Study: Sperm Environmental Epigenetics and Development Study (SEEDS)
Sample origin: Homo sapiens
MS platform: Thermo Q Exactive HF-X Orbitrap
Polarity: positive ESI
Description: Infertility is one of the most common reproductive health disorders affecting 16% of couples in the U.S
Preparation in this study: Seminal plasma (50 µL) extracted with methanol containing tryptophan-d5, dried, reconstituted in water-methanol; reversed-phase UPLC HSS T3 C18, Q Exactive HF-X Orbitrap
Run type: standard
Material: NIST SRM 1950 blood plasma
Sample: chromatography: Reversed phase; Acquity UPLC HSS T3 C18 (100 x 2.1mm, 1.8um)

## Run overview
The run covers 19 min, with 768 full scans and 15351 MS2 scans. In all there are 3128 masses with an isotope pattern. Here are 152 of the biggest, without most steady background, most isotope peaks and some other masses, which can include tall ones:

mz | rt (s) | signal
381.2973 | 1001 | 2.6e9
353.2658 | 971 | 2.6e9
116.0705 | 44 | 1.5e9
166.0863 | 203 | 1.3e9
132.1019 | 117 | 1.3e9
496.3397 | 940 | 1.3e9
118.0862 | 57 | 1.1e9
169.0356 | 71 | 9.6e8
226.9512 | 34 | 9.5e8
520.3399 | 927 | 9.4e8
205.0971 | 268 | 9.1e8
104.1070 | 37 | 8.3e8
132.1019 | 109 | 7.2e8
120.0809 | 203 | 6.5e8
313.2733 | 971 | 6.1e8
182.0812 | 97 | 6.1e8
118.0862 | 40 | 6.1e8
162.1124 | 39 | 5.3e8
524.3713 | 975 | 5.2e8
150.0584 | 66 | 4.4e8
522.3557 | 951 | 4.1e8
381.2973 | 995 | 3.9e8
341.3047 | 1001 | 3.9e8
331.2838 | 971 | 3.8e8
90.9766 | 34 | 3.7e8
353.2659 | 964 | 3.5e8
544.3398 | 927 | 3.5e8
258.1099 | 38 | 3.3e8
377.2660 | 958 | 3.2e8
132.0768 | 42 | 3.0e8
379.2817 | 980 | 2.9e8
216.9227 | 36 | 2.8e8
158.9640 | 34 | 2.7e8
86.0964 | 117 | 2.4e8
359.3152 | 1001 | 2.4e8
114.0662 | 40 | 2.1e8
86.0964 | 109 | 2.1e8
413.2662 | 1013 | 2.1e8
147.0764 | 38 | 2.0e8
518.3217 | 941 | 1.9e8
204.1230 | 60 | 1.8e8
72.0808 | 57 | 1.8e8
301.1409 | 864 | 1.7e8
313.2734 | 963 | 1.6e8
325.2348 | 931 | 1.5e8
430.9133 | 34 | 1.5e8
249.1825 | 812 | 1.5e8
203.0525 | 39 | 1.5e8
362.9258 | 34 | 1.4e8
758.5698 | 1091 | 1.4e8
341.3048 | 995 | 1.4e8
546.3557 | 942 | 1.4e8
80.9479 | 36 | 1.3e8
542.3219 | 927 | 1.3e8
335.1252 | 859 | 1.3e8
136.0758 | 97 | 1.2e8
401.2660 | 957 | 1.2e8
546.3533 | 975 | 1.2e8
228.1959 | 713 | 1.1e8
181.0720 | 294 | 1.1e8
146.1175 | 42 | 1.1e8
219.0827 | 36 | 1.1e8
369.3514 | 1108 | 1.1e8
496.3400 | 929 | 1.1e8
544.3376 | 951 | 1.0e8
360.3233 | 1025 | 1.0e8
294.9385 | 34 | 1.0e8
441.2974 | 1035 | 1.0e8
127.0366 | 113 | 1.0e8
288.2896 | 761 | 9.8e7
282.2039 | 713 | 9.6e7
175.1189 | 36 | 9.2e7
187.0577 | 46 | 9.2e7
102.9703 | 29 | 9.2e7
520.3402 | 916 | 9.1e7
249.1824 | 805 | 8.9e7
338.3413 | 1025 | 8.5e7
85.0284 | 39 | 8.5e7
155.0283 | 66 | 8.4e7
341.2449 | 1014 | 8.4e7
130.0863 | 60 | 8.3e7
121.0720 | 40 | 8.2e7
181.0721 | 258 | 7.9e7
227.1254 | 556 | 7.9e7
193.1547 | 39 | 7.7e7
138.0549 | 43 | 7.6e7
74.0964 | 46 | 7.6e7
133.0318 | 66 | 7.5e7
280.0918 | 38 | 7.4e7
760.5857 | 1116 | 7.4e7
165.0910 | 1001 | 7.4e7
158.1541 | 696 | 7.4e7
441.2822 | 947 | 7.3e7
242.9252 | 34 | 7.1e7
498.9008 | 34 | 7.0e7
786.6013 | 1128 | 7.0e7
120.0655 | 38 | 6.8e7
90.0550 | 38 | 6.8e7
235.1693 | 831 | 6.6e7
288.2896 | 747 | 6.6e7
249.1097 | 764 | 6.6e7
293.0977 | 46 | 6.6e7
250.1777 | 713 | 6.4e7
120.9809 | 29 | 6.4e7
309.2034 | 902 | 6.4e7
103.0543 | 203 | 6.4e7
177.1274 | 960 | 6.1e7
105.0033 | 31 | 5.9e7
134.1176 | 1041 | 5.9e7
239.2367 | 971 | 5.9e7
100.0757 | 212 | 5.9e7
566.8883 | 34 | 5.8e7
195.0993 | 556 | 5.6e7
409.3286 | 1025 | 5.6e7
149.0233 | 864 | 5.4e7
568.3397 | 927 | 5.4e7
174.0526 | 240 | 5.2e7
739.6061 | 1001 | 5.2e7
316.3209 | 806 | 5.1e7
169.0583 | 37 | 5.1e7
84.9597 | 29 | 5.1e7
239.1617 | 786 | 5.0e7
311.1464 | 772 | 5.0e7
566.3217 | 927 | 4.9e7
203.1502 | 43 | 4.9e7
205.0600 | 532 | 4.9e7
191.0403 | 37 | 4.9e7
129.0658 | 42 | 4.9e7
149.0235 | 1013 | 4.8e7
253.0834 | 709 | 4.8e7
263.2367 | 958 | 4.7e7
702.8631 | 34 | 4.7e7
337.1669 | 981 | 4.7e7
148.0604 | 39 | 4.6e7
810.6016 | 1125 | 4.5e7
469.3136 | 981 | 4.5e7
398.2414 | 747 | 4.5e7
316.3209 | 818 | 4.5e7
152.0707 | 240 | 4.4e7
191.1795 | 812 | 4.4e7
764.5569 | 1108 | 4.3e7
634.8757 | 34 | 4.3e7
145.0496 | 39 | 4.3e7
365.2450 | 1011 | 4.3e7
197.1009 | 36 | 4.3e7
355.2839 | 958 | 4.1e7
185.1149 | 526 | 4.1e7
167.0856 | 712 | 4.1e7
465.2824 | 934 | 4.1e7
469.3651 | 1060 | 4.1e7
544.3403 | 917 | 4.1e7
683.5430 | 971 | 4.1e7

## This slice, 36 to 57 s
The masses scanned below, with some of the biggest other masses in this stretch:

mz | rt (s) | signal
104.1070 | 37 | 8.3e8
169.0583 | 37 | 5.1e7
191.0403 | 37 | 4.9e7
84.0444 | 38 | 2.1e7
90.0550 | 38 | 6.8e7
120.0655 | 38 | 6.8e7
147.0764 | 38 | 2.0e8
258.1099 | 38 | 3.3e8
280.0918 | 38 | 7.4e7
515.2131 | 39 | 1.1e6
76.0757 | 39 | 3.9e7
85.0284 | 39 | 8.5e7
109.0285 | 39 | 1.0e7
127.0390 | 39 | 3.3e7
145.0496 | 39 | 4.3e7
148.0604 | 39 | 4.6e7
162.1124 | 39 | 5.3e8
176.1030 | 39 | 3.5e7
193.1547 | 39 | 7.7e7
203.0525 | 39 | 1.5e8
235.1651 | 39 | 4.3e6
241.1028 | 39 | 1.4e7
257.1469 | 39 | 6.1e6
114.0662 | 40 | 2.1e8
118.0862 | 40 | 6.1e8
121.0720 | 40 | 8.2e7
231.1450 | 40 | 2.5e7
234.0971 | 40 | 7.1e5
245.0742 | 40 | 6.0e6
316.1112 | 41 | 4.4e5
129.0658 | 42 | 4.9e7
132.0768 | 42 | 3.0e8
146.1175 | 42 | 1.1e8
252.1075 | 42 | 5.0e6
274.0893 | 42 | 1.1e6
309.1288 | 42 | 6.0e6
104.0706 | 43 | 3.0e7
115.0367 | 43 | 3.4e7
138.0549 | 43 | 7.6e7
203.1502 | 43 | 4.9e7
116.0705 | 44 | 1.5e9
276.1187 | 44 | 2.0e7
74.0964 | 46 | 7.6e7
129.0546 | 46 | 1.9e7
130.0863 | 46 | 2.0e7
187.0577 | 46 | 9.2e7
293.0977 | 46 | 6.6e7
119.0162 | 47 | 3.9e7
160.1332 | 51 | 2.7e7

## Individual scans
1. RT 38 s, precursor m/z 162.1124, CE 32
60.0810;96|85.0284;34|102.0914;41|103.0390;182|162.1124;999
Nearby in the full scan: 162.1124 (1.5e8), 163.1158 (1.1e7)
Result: Ion formula C7H16NO3+; adduct and structure open.
Annotated peaks:
  60.0810: C3H10N+
  85.0284: C4H5O2+
  102.0914: C5H12NO+ loss of C2H4O2
  103.0390: C4H7O3+ loss of C3H9N
  162.1124: precursor

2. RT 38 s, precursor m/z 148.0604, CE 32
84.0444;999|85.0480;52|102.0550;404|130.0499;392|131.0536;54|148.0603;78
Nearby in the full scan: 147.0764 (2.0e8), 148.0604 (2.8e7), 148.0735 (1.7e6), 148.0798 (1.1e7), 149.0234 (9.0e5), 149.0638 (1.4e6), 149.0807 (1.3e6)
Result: glutamic acid, C5H9NO4, [M+H]+, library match (level 2). SMILES NC(CCC(=O)O)C(=O)O. Class: Carboxylic acids and derivatives.
Annotated peaks:
  84.0444: C4H6NO+ loss of CH2O2 + H2O
  102.0550: C4H8NO2+ loss of CH2O2
  130.0499: C5H8NO3+ loss of H2O
  148.0603: precursor

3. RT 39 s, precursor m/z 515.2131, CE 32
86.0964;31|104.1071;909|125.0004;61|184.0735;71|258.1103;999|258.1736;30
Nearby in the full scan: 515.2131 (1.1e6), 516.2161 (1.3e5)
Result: Ion formula C16H41N2O12P2+; adduct and structure open. Likely class: Glycerophospholipids.
Annotated peaks:
  104.1071: C5H14NO+
  125.0004: C2H6O4P+
  184.0735: C5H15NO4P+
  258.1103: C8H21NO6P+

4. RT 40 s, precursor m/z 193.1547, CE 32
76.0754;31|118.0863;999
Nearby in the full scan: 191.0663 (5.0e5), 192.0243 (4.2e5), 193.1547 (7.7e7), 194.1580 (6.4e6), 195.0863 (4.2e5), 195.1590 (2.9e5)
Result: Ion formula C8H21N2O3+; adduct and structure open.
Annotated peaks:
  118.0863: C5H12NO2+ loss of C3H9NO

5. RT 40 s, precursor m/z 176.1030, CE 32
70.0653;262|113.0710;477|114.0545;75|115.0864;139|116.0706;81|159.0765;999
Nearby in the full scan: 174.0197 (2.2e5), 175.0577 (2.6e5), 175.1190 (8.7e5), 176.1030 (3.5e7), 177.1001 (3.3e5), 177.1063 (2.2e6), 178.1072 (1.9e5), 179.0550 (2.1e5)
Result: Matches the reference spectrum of Citrulline. Formula C6H13N3O3, ion [M+H]+, structure NC(CCCNC(N)=O)C(=O)O. (Organic acids and derivatives > Carboxylic acids and derivatives).
Annotated peaks:
  70.0653: C4H8N+
  113.0710: C5H9N2O+ loss of CH5NO2
  114.0545: C5H8NO2+ loss of CH6N2O
  115.0864: C5H11N2O+ loss of CH3NO2
  116.0706: C5H10NO2+ loss of CH4N2O
  159.0765: C6H11N2O3+ loss of NH3

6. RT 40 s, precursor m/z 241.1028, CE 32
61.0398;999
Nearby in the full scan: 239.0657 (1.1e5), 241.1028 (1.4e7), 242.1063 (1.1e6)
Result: Ion formula C7H17N2O7+; adduct and structure open. This ion alone may not settle the call.

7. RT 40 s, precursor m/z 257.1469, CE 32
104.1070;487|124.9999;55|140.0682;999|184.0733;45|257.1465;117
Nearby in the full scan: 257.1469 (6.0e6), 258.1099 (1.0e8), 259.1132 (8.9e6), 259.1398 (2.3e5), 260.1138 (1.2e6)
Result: Ion formula C10H22N2NaO4+; adduct and structure open. Likely class: Carboxylic acids and derivatives.
Annotated peaks:
  104.1070: C5H14NO+
  140.0682: C5H11NNaO2+
  257.1465: precursor

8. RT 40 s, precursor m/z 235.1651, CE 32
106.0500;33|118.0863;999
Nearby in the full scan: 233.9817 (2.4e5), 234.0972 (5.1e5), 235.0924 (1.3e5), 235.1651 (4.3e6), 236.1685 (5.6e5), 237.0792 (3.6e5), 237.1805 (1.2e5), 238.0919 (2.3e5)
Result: Ion formula C10H23N2O4+; adduct and structure open.
Annotated peaks:
  118.0863: C5H12NO2+

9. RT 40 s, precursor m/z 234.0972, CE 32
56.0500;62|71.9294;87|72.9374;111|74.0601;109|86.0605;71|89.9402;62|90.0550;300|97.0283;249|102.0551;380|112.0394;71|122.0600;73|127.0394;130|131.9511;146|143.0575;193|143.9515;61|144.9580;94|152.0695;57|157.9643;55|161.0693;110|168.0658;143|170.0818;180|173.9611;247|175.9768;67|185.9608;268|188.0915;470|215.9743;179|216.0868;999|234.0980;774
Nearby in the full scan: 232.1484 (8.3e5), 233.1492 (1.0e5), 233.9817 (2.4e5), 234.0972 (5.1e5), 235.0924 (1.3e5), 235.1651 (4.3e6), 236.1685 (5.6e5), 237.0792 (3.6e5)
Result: Ion formula C9H16NO6+; adduct and structure open. Likely class: Carboxylic acids and derivatives.
Annotated peaks:
  56.0500: C3H6N+
  74.0601: C3H8NO+
  86.0605: C4H8NO+
  90.0550: C3H8NO2+
  97.0283: C5H5O2+
  102.0551: C4H8NO2+
  112.0394: C5H6NO2+
  122.0600: C7H8NO+
  127.0394: C6H7O3+
  168.0658: C8H10NO3+
  170.0818: C8H12NO3+ loss of CH2O2 + H2O
  188.0915: C8H14NO4+ loss of CH2O2
  216.0868: C9H14NO5+ loss of H2O
  234.0980: precursor

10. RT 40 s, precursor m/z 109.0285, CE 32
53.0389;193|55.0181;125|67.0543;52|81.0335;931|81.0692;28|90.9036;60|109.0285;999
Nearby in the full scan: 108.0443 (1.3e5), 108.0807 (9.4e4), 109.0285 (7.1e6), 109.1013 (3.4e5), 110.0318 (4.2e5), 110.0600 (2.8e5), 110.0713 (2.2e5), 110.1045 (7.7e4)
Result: Ion formula C6H5O2+; adduct and structure open.
Annotated peaks:
  53.0389: C4H5+ loss of C2O2
  55.0181: C3H3O+ loss of C3H2O
  81.0335: C5H5O+ loss of CO
  109.0285: precursor

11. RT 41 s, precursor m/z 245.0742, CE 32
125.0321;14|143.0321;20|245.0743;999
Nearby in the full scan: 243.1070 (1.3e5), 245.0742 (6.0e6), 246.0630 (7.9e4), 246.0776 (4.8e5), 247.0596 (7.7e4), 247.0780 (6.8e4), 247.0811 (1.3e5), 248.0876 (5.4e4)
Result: Ion formula C7H14N2NaO6+; adduct and structure open. Likely class: Organooxygen compounds.
Annotated peaks:
  125.0321: C3H6N2NaO2+
  143.0321: C4H8NaO4+
  245.0743: precursor

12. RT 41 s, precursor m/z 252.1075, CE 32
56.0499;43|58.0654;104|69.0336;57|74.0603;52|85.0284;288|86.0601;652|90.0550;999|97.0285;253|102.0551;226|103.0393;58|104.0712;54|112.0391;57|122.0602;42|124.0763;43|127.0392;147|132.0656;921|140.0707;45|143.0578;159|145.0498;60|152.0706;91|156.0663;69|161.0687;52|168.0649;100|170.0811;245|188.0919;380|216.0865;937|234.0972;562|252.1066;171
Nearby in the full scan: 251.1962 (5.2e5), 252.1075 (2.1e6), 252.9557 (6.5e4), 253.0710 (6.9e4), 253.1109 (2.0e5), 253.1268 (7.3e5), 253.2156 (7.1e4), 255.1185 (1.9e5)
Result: Ion C9H18NO7+, likely [M+H]+ of C9H17NO7; structure open.
Annotated peaks:
  56.0499: C3H6N+
  58.0654: C3H8N+
  69.0336: C4H5O+
  74.0603: C3H8NO+
  85.0284: C4H5O2+
  86.0601: C4H8NO+
  90.0550: C3H8NO2+
  97.0285: C5H5O2+
  102.0551: C4H8NO2+
  103.0393: C4H7O3+
  104.0712: C4H10NO2+
  112.0391: C5H6NO2+
  122.0602: C7H8NO+
  124.0763: C7H10NO+
  127.0392: C6H7O3+
  132.0656: C5H10NO3+
  140.0707: C7H10NO2+
  145.0498: C6H9O4+
  152.0706: C8H10NO2+
  156.0663: C7H10NO3+
  168.0649: C8H10NO3+
  170.0811: C8H12NO3+
  188.0919: C8H14NO4+ loss of CH2O2 + H2O
  216.0865: C9H14NO5+ loss of 2 H2O
  234.0972: C9H16NO6+ loss of H2O
  252.1066: precursor
Chance of each structure for C9H17NO7 [M+H]+:
  CC(NC(C=O)C(O)C(O)C(O)CO)C(=O)O 0.10
  N-(1-deoxy-fructopyranos-1-yl)-alanine betaine, CC(NCC1(O)OCC(O)C(O)C1O)C(=O)O 0.06
  N-(1-Deoxy-1-fructosyl)alanine, CC(NCC1(O)OC(CO)C(O)C1O)C(=O)O 0.05
  none of these 0.79

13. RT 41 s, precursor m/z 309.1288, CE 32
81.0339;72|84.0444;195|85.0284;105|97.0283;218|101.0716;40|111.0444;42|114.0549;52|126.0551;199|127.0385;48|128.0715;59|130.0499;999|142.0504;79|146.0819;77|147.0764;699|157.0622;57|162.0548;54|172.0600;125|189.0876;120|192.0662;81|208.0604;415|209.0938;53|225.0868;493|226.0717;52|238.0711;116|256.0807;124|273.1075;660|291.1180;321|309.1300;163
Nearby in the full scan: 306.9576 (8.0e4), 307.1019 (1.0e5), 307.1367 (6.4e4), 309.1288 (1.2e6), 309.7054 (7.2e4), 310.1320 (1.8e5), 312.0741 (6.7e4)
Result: Ion C11H21N2O8+, likely [M+H]+ of C11H20N2O8; structure open. Likely class: Carboxylic acids and derivatives.
Annotated peaks:
  81.0339: C5H5O+
  84.0444: C4H6NO+
  85.0284: C4H5O2+
  97.0283: C5H5O2+
  101.0716: C4H9N2O+
  111.0444: C6H7O2+
  114.0549: C5H8NO2+
  126.0551: C6H8NO2+
  127.0385: C6H7O3+
  128.0715: C6H10NO2+
  130.0499: C5H8NO3+
  142.0504: C6H8NO3+
  146.0819: C6H12NO3+
  147.0764: C5H11N2O3+
  162.0548: C9H8NO2+
  172.0600: C7H10NO4+
  189.0876: C7H13N2O4+
  192.0662: C10H10NO3+
  208.0604: C10H10NO4+
  225.0868: C10H13N2O4+
  226.0717: C10H12NO5+
  238.0711: C11H12NO5+
  256.0807: C11H14NO6+ loss of 2 H2O + NH3
  273.1075: C11H17N2O6+ loss of 2 H2O
  291.1180: C11H19N2O7+ loss of H2O
  309.1300: precursor
Chance of each structure for C11H20N2O8 [M+H]+:
  NC(=O)CCC(NCC(=O)C(O)C(O)C(O)CO)C(=O)O 0.45
  NC(=O)CCC(NC(C=O)C(O)C(O)C(O)CO)C(=O)O (in silico) 0.03
  none of these 0.52

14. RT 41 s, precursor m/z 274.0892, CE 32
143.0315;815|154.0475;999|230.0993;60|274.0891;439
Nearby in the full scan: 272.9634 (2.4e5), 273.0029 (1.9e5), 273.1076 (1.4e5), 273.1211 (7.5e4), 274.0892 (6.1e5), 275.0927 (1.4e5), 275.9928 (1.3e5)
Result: Appears at about the same time as scan 12, and together they fit one molecule, C9H17NO7, as [M+H]+ there and [M+Na]+ here. Likely CC(NC(C=O)C(O)C(O)C(O)CO)C(=O)O (C9H17NO7, [M+Na]+).
Annotated peaks:
  143.0315: C4H8NaO4+
  154.0475: C5H9NNaO3+
  230.0993: C8H17NNaO5+ loss of CO2
  274.0891: precursor
Chance of each structure for C9H17NO7 [M+Na]+:
  CC(NC(C=O)C(O)C(O)C(O)CO)C(=O)O 0.81
  CC(NC1C(O)OC(CO)C(O)C1O)C(=O)O (in silico) 0.03
  none of these 0.16

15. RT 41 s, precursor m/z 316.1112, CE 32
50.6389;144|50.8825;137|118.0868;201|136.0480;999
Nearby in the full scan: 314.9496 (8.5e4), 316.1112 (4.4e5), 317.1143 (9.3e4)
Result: Ion formula C10H19N3NaO7+; adduct and structure open. This ion alone may not settle the call.
Annotated peaks:
  118.0868: C5H12NO2+
  136.0480: C4H7N3NaO+

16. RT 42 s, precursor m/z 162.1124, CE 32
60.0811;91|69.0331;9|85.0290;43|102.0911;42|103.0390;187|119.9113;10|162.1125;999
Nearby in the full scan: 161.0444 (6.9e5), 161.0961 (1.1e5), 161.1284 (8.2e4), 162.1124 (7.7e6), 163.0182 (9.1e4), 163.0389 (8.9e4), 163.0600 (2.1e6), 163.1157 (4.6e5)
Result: Ion formula C7H16NO3+; adduct and structure open.
Annotated peaks:
  60.0811: C3H10N+
  69.0331: C4H5O+
  85.0290: C4H5O2+
  102.0911: C5H12NO+ loss of C2H4O2
  103.0390: C4H7O3+ loss of C3H9N
  162.1125: precursor

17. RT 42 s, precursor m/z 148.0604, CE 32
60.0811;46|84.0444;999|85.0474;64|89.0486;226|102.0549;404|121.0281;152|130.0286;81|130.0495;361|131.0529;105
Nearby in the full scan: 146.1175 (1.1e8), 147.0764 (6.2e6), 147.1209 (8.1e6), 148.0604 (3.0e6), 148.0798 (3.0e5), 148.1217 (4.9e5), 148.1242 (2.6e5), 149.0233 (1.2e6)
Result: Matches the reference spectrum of glutamic acid. Formula C5H9NO4, ion [M+H]+, structure NC(CCC(=O)O)C(=O)O. Belongs to Organic acids and derivatives / Carboxylic acids and derivatives.
Annotated peaks:
  84.0444: C4H6NO+ loss of CH2O2 + H2O
  102.0549: C4H8NO2+ loss of CH2O2
  130.0495: C5H8NO3+ loss of H2O

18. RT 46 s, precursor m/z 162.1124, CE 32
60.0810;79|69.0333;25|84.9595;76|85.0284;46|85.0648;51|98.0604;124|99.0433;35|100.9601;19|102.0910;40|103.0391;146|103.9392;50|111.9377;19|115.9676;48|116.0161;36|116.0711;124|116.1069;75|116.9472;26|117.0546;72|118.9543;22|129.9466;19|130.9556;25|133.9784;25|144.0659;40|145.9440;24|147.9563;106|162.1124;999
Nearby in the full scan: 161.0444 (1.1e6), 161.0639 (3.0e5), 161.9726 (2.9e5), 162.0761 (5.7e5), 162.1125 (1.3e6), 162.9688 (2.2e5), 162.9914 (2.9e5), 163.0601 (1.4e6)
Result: Ion formula C7H16NO3+; adduct and structure open.
Annotated peaks:
  60.0810: C3H10N+
  69.0333: C4H5O+
  85.0284: C4H5O2+
  85.0648: C5H9O+ loss of C2H7NO2
  98.0604: C5H8NO+
  99.0433: C5H7O2+
  102.0910: C5H12NO+ loss of C2H4O2
  103.0391: C4H7O3+ loss of C3H9N
  116.0711: C5H10NO2+ loss of C2H6O
  116.1069: C6H14NO+ loss of CH2O2
  117.0546: C5H9O3+ loss of C2H7N
  162.1124: precursor

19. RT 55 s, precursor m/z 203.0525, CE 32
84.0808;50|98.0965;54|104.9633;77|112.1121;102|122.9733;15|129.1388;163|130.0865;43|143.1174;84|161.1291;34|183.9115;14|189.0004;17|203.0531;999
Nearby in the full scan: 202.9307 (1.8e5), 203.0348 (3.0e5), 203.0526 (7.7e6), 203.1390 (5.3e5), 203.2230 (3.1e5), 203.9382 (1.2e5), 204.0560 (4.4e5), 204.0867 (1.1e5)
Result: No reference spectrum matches. Formula: undetermined.

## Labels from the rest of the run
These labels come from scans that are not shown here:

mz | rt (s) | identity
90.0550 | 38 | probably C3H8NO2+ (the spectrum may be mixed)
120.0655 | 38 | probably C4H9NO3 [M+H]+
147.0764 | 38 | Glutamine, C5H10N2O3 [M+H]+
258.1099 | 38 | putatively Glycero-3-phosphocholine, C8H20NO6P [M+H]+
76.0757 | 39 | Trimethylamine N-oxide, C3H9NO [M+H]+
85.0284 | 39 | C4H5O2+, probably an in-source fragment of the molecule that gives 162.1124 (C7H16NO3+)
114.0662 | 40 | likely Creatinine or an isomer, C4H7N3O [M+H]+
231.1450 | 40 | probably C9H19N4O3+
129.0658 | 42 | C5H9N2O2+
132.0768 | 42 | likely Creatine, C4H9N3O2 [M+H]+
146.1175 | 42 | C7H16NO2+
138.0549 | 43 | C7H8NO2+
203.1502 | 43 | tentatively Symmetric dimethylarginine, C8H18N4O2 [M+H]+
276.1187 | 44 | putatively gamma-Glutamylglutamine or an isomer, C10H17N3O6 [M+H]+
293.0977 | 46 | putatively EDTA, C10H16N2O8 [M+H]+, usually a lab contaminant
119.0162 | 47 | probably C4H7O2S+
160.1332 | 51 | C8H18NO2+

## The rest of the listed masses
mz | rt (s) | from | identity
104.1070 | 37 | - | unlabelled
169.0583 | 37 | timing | probably [M+Na]+ of the molecule that gives 147.0764 (Glutamine)
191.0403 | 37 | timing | probably [M+2Na-H]+ of the molecule that gives 147.0764 (Glutamine)
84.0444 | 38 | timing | probably [M+H-2H2O]+ of the molecule that gives 120.0655 (C4H9NO3)
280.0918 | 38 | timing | probably [M+Na]+ of the molecule that gives 258.1099 (putatively Glycero-3-phosphocholine)
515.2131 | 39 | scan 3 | C16H41N2O12P2+
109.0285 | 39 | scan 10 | C6H5O2+
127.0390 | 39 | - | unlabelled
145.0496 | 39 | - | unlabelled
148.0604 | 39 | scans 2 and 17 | putatively glutamic acid, C5H9NO4 [M+H]+
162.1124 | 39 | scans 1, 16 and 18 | C7H16NO3+
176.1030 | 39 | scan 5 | putatively Citrulline, C6H13N3O3 [M+H]+
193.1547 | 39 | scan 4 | C8H21N2O3+
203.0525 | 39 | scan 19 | unlabelled
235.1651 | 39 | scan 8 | C10H23N2O4+
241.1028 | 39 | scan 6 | probably C7H17N2O7+
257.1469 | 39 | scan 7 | C10H22N2NaO4+
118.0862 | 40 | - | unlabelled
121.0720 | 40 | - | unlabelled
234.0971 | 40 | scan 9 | C9H16NO6+
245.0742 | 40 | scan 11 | C7H14N2NaO6+
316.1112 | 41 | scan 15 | probably C10H19N3NaO7+
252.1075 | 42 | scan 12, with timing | probably [M+H]+ of the molecule that gives 274.0893 (likely CC(NC(C=O)C(O)C(O)C(O)CO)C(=O)O)
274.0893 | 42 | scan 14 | likely CC(NC(C=O)C(O)C(O)C(O)CO)C(=O)O, C9H17NO7 [M+Na]+
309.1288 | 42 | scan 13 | probably C11H20N2O8 [M+H]+
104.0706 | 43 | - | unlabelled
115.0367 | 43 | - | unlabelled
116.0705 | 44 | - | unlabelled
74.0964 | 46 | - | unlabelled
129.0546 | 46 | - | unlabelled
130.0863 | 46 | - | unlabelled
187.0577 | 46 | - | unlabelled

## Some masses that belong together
- At 38 s, 2 masses probably come from one molecule, putatively Glycero-3-phosphocholine (C8H20NO6P): 258.1099 [M+H]+ and 280.0918 [M+Na]+.
- At 38 s, 3 masses probably come from one molecule, Glutamine (C5H10N2O3): 147.0764 [M+H]+, 169.0583 [M+Na]+ and 191.0403 [M+2Na-H]+.
- At 38 s, 2 masses probably come from one molecule, C4H9NO3: 120.0655 [M+H]+ and 84.0444 [M+H-2H2O]+.
- At 42 s, 2 masses probably come from one molecule, likely CC(NC(C=O)C(O)C(O)C(O)CO)C(=O)O (C9H17NO7): 274.0893 [M+Na]+ and 252.1075 [M+H]+.